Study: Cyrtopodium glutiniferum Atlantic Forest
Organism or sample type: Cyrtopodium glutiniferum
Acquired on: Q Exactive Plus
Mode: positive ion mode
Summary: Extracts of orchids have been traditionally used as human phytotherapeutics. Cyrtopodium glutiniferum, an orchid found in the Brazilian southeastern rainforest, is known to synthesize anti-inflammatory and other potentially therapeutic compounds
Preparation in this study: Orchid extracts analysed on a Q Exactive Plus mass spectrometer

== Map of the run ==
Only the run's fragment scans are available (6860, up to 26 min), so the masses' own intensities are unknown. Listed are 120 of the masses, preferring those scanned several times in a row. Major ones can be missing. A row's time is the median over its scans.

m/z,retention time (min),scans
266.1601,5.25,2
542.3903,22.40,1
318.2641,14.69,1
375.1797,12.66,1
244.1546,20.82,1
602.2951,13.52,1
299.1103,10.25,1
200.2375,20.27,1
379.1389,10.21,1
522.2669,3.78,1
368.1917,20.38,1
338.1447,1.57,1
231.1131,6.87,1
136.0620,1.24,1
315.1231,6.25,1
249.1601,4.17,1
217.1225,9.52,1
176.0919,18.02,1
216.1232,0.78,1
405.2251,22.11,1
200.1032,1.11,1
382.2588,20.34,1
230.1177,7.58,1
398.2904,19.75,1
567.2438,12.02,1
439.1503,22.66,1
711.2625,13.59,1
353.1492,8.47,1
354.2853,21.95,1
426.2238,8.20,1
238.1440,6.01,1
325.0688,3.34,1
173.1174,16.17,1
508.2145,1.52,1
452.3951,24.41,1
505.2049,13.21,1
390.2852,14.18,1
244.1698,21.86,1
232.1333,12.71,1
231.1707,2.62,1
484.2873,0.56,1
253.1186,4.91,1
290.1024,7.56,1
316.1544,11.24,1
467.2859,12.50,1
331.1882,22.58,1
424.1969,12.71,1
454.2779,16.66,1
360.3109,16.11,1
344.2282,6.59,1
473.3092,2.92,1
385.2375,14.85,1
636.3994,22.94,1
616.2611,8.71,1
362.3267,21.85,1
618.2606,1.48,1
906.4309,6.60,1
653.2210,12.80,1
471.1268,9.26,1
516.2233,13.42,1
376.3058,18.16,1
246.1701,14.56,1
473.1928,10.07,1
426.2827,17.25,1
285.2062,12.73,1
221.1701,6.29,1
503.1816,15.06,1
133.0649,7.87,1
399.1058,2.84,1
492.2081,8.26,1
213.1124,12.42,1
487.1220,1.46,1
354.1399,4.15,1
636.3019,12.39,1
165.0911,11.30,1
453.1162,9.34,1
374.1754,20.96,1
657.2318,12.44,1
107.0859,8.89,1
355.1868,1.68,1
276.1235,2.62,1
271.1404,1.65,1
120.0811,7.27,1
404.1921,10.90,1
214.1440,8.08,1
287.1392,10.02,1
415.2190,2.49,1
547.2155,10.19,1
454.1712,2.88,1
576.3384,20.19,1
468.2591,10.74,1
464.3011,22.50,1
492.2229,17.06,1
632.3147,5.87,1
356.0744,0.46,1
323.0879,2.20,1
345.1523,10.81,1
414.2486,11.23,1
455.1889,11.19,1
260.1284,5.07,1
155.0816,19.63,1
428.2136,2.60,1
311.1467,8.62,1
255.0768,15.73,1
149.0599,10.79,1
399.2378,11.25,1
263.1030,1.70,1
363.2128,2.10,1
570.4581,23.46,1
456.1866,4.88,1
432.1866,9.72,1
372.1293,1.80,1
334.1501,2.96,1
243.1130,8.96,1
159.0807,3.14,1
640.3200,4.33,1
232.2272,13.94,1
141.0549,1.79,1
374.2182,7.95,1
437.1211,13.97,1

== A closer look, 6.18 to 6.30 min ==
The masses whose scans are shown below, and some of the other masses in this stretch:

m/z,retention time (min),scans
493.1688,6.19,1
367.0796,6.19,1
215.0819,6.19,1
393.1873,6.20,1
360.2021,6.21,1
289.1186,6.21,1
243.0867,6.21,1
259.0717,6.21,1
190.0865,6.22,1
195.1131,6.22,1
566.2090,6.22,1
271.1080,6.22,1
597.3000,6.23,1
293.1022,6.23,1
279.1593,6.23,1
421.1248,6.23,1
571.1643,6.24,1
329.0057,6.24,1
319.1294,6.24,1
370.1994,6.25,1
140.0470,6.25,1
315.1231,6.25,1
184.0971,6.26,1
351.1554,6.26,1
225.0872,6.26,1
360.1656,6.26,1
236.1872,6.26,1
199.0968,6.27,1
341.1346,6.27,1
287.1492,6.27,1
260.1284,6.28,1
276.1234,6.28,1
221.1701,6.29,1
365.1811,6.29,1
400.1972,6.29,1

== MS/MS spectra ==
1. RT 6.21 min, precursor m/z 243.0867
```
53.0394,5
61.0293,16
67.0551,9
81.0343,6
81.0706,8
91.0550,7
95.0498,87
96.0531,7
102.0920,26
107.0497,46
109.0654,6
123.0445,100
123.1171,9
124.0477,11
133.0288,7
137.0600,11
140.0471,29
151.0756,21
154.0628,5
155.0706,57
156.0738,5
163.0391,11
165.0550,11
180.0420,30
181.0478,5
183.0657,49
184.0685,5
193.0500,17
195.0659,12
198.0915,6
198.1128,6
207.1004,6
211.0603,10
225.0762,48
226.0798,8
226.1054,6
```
Likely formula C11H14O6 ([M+H]+, ion C11H15O6+).
Chance of each structure for C11H14O6 [M+H]+:
methyl 2-hydroxy-2-(4-hydroxy-3,5-dimethoxyphenyl)acetate, COC(=O)C(O)c1cc(OC)c(O)c(OC)c1, p=14%
COc1cc(C=O)cc(OC)c1OCOCO (in silico), p=3%
other, p=83%
Assigned peaks:
225.0762 C11H13O5+ loss of H2O
211.0603 C10H11O5+ loss of CH4O
195.0659 C10H11O4+ loss of CH4O2
193.0500 C10H9O4+
183.0657 C9H11O4+ loss of C2H4O2
180.0420 C9H8O4+•
165.0550 C9H9O3+ loss of C2H6O3
163.0391 C9H7O3+
155.0706 C8H11O3+ loss of C3H4O3
151.0756 C9H11O2+ loss of C2H4O4
140.0471 C7H8O3+•
137.0600 C8H9O2+
133.0288 C8H5O2+
123.0445 C7H7O2+
109.0654 C7H9O+
107.0497 C7H7O+
95.0498 C6H7O+
91.0550 C7H7+
81.0706 C6H9+
81.0343 C5H5O+
67.0551 C5H7+
61.0293 C2H5O2+
53.0394 C4H5+

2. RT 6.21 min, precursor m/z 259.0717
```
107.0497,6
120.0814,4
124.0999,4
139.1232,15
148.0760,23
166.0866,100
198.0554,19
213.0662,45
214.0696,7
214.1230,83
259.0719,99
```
Mass differences fit CH2O2 to 213.0662. Low-mass fragments fit 148.0760 C9H10NO+, 107.0497 C7H7O+.

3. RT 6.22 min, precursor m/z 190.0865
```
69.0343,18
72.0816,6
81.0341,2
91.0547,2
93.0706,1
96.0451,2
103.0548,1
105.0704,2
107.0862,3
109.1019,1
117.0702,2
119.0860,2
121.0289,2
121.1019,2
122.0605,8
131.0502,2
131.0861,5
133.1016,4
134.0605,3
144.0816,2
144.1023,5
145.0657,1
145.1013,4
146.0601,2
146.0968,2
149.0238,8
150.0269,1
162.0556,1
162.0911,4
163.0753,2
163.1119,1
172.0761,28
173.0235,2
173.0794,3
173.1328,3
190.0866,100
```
Composition C11H12NO2+; not identified further.
Assigned peaks:
190.0866 precursor
172.0761 C11H10NO+ loss of H2O
163.0753 C10H11O2+ loss of HCN
162.0911 C10H12NO+ loss of CO
162.0556 C9H8NO2+ loss of C2H4
146.0968 C10H12N+ loss of CO2
146.0601 C9H8NO+ loss of C2H4O
145.0657 C10H9O+ loss of CH3NO
144.0816 C10H10N+ loss of CH2O2
134.0605 C8H8NO+ loss of C3H4O
131.0861 C10H11+ loss of CHNO2
131.0502 C9H7O+ loss of C2H5NO
122.0605 C7H8NO+ loss of C4H4O
121.0289 C7H5O2+ loss of C4H7N
119.0860 C9H11+ loss of C2HNO2
117.0702 C9H9+ loss of C2H3NO2
107.0862 C8H11+ loss of C3HNO2
105.0704 C8H9+ loss of C3H3NO2
103.0548 C8H7+ loss of C3H5NO2
96.0451 C5H6NO+ loss of C6H6O
93.0706 C7H9+ loss of C4H3NO2
91.0547 C7H7+ loss of C4H5NO2
81.0341 C5H5O+
69.0343 C4H5O+

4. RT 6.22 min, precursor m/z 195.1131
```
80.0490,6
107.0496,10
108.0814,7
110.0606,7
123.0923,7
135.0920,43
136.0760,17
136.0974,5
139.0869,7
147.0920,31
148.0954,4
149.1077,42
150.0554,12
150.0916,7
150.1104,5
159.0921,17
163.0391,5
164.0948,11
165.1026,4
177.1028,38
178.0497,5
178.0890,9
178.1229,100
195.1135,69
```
Composition C10H15N2O2+; not identified further.
Assigned peaks:
195.1135 precursor
177.1028 C10H13N2O+ loss of H2O
165.1026 C9H13N2O+ loss of CH2O
164.0948 C9H12N2O+•
159.0921 C10H11N2+ loss of 2 H2O
150.0916 C9H12NO+ loss of CH3NO
150.0554 C8H8NO2+ loss of C2H7N
149.1077 C9H13N2+ loss of CH2O2
147.0920 C9H11N2+ loss of CH4O2
139.0869 C7H11N2O+ loss of C3H4O
136.0760 C8H10NO+ loss of C2H5NO
135.0920 C8H11N2+ loss of C2H4O2
123.0923 C7H11N2+ loss of C3H4O2
110.0606 C6H8NO+ loss of C4H7NO
108.0814 C7H10N+ loss of C3H5NO2
107.0496 C7H7O+ loss of C3H8N2O
80.0490 C5H6N+

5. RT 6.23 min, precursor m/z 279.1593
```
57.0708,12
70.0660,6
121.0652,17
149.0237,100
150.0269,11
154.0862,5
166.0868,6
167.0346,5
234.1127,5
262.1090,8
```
Likely formula C16H22O4 ([M+H]+, ion C16H23O4+).
Chance of each structure for C16H22O4 [M+H]+:
Diisobutyl phthalate, CC(C)COC(=O)c1ccccc1C(=O)OCC(C)C, p=10%
Octyl hydrogen phthalate, CCCCCCCCOC(=O)c1ccccc1C(=O)O, p=10%
Dibutyl phthalate, CCCCOC(=O)c1ccccc1C(=O)OCCCC, p=7%
other, p=73%
Assigned peaks:
167.0346 C8H7O4+
149.0237 C8H5O3+
121.0652 C8H9O+
57.0708 C4H9+

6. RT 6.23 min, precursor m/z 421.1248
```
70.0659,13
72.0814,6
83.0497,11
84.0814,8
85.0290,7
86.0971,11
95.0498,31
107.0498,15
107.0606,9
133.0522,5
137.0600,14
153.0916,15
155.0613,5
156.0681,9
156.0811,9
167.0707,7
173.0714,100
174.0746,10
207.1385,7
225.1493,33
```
Tentative formulas, best first: C19H21N2O9+ 0.76. The first would be C19H20N2O9 as [M+H]+. If C19H21N2O9+: fragment formulas: 173.0714 C10H9N2O+, 167.0707 C9H11O3+, 156.0811 C11H10N+, 155.0613 C10H7N2+, 153.0916 C9H13O2+, 137.0600 C8H9O2+, 107.0606 C6H7N2+, 107.0498 C7H7O+, 95.0498 C6H7O+, 86.0971 C5H12N+, 85.0290 C4H5O2+, 84.0814 C5H10N+, 83.0497 C5H7O+, 72.0814 C4H10N+, 70.0659 C4H8N+.

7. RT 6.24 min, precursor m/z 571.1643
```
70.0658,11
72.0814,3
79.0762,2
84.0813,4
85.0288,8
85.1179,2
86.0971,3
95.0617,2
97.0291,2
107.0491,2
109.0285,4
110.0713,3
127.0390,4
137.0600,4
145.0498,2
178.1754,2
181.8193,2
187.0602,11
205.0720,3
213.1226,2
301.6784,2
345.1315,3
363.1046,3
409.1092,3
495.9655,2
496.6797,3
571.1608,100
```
Low-mass fragments fit 127.0390 C6H7O3+, 110.0713 C5H8N3+, 109.0285 C6H5O2+, 107.0491 C7H7O+, 97.0291 C5H5O2+, 86.0971 C5H12N+, 85.0288 C4H5O2+, 84.0813 C5H10N+, 72.0814 C4H10N+, 70.0658 C4H8N+. Often a marker: 110.0713 (histidine immonium), 86.0971 (leucine or isoleucine immonium), 84.0813 (lysine or pipecolate immonium); isomers are possible.

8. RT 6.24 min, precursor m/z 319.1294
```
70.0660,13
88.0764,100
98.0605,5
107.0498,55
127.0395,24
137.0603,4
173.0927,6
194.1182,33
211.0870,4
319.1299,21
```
Composition C16H19N2O5+; not identified further.
Assigned peaks:
319.1299 precursor
211.0870 C13H11N2O+
194.1182 C11H16NO2+
173.0927 C7H13N2O3+
137.0603 C8H9O2+
127.0395 C6H7O3+
107.0498 C7H7O+
98.0605 C5H8NO+
88.0764 C4H10NO+
70.0660 C4H8N+

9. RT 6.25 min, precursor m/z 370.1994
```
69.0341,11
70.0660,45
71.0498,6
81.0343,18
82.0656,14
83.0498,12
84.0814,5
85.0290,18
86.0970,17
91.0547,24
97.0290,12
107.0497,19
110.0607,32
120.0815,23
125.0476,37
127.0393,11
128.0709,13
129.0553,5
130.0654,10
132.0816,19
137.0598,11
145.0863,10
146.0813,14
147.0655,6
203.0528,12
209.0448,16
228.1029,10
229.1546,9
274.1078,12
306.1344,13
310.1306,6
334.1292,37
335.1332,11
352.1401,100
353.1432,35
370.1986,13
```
Low-mass fragments fit 146.0813 C6H12NO3+, 145.0863 C7H13O3+, 132.0816 C9H10N+, 130.0654 C9H8N+, 129.0553 C6H9O3+, 128.0709 C6H10NO2+, 127.0393 C6H7O3+, 120.0815 C8H10N+, 110.0607 C6H8NO+, 107.0497 C7H7O+, 97.0290 C5H5O2+, 91.0547 C7H7+, 86.0970 C5H12N+, 85.0290 C4H5O2+, 84.0814 C5H10N+, 83.0498 C5H7O+, 82.0656 C5H8N+, 81.0343 C5H5O+, 71.0498 C4H7O+, 69.0341 C4H5O+. Often a marker: 120.0815 (phenylalanine immonium), 91.0547 (benzyl or tropylium), 86.0970 (leucine or isoleucine immonium); isomers are possible.

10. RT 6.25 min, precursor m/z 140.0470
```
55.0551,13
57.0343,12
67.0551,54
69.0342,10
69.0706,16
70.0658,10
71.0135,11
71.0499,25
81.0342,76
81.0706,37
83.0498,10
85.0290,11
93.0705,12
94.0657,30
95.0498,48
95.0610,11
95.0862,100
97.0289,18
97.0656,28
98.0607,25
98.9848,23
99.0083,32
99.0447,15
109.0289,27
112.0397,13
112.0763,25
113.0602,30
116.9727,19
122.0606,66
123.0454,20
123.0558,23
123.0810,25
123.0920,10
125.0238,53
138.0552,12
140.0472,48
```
Low-mass fragments fit 125.0238 C6H5O3+, 112.0397 C5H6NO2+, 109.0289 C6H5O2+, 99.0447 C5H7O2+, 99.0083 C4H3O3+, 97.0289 C5H5O2+, 95.0498 C6H7O+, 85.0290 C4H5O2+, 83.0498 C5H7O+, 81.0342 C5H5O+, 71.0499 C4H7O+, 71.0135 C3H3O2+, 69.0706 C5H9+, 69.0342 C4H5O+.

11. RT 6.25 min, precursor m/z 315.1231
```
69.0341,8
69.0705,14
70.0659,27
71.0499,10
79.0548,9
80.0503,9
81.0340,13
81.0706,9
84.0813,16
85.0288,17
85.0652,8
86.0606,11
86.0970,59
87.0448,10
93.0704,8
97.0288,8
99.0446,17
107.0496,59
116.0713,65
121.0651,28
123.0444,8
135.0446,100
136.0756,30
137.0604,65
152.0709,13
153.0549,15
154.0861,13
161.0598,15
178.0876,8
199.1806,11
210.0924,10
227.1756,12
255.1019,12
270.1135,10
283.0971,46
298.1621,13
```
Mass differences fit CH4O to 283.0971, C2H4O2 to 255.1019. Low-mass fragments fit 153.0549 C8H9O3+, 152.0709 C8H10NO2+, 137.0604 C8H9O2+, 123.0444 C7H7O2+, 121.0651 C8H9O+, 116.0713 C5H10NO2+, 107.0496 C7H7O+, 99.0446 C5H7O2+, 97.0288 C5H5O2+, 93.0704 C7H9+, 87.0448 C4H7O2+, 86.0970 C5H12N+, 86.0606 C4H8NO+, 85.0652 C5H9O+, 85.0288 C4H5O2+, 84.0813 C5H10N+, 81.0706 C6H9+, 81.0340 C5H5O+, 80.0503 C5H6N+, 79.0548 C6H7+, 71.0499 C4H7O+, 70.0659 C4H8N+, 69.0705 C5H9+, 69.0341 C4H5O+. Often a marker: 86.0970 (leucine or isoleucine immonium), 84.0813 (lysine or pipecolate immonium), 70.0659 (proline immonium); isomers are possible.

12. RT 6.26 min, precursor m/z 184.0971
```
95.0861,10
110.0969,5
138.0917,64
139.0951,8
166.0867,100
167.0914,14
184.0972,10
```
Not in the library, but it fragments like Terrein (CCCC1CC(=O)C(=O)C1=O) offset by +29.0265 = +CH3N. Likely C9H13NO3, observed as [M+H]+. The formula is firmer than the structure.
Assigned peaks:
184.0972 precursor
166.0867 C9H12NO2+ loss of H2O
138.0917 C8H12NO+ loss of CH2O2
110.0969 C7H12N+ loss of C2H2O3

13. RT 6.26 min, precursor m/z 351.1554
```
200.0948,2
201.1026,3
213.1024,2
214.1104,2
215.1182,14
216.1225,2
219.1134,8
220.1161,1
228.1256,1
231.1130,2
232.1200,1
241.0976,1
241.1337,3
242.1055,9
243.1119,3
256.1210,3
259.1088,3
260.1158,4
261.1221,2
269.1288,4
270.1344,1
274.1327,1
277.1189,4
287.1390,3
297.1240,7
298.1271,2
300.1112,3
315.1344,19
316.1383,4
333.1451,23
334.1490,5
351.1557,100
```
Likely formula C17H22N2O6 ([M+H]+, ion C17H23N2O6+).
Assigned peaks:
351.1557 precursor
333.1451 C17H21N2O5+ loss of H2O
315.1344 C17H19N2O4+ loss of 2 H2O
300.1112 C16H16N2O4+•
297.1240 C17H17N2O3+ loss of 3 H2O
277.1189 C14H17N2O4+ loss of C3H6O2
269.1288 C16H17N2O2+
260.1158 C14H16N2O3+•
259.1088 C14H15N2O3+ loss of C3H8O3
256.1210 C15H16N2O2+•
243.1119 C11H17NO5+•
242.1055 C14H14N2O2+•
241.1337 C15H17N2O+
241.0976 C14H13N2O2+
231.1130 C13H15N2O2+
219.1134 C12H15N2O2+
215.1182 C13H15N2O+
213.1024 C13H13N2O+
201.1026 C12H13N2O+

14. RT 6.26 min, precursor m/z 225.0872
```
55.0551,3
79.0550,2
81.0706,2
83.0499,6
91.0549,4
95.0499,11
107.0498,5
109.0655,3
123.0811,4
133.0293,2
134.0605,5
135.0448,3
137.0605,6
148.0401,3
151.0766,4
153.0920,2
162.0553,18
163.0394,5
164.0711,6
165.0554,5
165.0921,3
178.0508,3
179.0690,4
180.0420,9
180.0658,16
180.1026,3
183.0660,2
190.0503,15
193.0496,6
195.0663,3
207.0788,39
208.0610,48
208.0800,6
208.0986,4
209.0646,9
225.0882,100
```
Likely formula C10H12N2O4 ([M+H]+, ion C10H13N2O4+).
Assigned peaks:
225.0882 precursor
208.0610 C10H10NO4+ loss of NH3
190.0503 C10H8NO3+ loss of H2O + NH3
183.0660 C9H11O4+ loss of CH2N2
180.0658 C9H10NO3+ loss of CH3NO
180.0420 C9H8O4+•
178.0508 C9H8NO3+ loss of CH5NO
165.0554 C9H9O3+ loss of CH4N2O
164.0711 C9H10NO2+ loss of CH3NO2
163.0394 C9H7O3+ loss of CH6N2O
162.0553 C9H8NO2+ loss of CH5NO2
153.0920 C9H13O2+ loss of CN2O2
151.0766 C9H11O2+ loss of CH2N2O2
148.0401 C8H6NO2+ loss of C2H7NO2
137.0605 C8H9O2+ loss of C2H4N2O2
135.0448 C8H7O2+ loss of C2H6N2O2
134.0605 C8H8NO+ loss of C2H5NO3
133.0293 C8H5O2+ loss of C2H8N2O2
123.0811 C8H11O+
109.0655 C7H9O+
107.0498 C7H7O+
95.0499 C6H7O+
91.0549 C7H7+
83.0499 C5H7O+
81.0706 C6H9+
79.0550 C6H7+
55.0551 C4H7+

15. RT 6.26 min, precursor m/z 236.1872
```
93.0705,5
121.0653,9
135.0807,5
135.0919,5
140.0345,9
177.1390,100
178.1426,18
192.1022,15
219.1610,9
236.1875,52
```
Likely formula C12H21N5 ([M+H]+, ion C12H22N5+).
Assigned peaks:
236.1875 precursor
219.1610 C12H19N4+ loss of NH3
177.1390 C11H17N2+ loss of CH5N3
135.0919 C8H11N2+
93.0705 C7H9+

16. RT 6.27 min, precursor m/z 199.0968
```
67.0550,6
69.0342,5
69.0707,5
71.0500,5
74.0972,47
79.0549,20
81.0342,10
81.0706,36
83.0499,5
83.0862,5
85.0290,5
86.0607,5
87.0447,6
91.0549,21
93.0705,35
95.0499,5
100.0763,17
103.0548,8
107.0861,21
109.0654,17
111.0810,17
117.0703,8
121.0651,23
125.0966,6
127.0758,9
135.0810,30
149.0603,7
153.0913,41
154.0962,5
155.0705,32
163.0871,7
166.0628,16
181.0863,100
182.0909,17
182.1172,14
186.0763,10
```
Likely formula C10H14O4 ([M+H]+, ion C10H15O4+).
Assigned peaks:
181.0863 C10H13O3+ loss of H2O
166.0628 C9H10O3+•
155.0705 C8H11O3+ loss of C2H4O
153.0913 C9H13O2+ loss of CH2O2
149.0603 C9H9O2+
135.0810 C9H11O+ loss of CH2O2 + H2O
127.0758 C7H11O2+ loss of C3H4O2
125.0966 C8H13O+ loss of C2H2O3
121.0651 C8H9O+ loss of C2H6O3
117.0703 C9H9+
111.0810 C7H11O+ loss of C3H4O3
109.0654 C7H9O+ loss of C3H6O3
107.0861 C8H11+ loss of C2H4O4
103.0548 C8H7+
95.0499 C6H7O+
93.0705 C7H9+
91.0549 C7H7+
87.0447 C4H7O2+
85.0290 C4H5O2+
83.0862 C6H11+
83.0499 C5H7O+
81.0706 C6H9+
81.0342 C5H5O+
79.0549 C6H7+
71.0500 C4H7O+
69.0707 C5H9+
69.0342 C4H5O+
67.0550 C5H7+

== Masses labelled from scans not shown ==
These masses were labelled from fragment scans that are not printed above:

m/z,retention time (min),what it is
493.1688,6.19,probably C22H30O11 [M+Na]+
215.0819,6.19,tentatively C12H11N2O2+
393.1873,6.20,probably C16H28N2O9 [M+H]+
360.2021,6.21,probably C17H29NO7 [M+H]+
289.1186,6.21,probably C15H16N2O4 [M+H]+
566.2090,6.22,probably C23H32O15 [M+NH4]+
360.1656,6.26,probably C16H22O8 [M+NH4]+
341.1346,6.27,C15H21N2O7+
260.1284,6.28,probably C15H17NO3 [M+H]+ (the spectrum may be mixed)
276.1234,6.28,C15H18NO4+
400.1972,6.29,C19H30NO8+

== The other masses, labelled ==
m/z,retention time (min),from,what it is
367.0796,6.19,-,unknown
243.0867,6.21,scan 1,probably C11H14O6 [M+H]+
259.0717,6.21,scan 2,unknown
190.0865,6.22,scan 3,C11H12NO2+
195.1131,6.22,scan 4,C10H15N2O2+
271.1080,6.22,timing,probably [M+H-H2O]+ of the molecule that gives 289.1186 (C15H16N2O4)
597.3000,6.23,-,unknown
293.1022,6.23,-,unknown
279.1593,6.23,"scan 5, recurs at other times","probably C16H22O4 [M+H]+ (perhaps background, or a peak's tail)"
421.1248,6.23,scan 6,unknown
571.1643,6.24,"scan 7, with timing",probably [M+Na]+ of the molecule that gives 566.2090 (C23H32O15)
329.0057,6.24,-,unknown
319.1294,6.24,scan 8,C16H19N2O5+
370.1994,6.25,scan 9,unknown
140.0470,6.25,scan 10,unknown
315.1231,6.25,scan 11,unknown
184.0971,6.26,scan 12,probably C9H13NO3 [M+H]+
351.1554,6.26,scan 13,probably C17H22N2O6 [M+H]+
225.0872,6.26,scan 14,probably C10H12N2O4 [M+H]+
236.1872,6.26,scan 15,probably C12H21N5 [M+H]+
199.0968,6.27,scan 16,probably C10H14O4 [M+H]+
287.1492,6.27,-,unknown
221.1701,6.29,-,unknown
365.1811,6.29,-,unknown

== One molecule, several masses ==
- At 6.21 min, 2 masses probably come from one molecule, C15H16N2O4: 289.1186 [M+H]+ and 271.1080 [M+H-H2O]+.
- At 6.22 min, 2 masses probably come from one molecule, C23H32O15: 566.2090 [M+NH4]+ and 571.1643 [M+Na]+.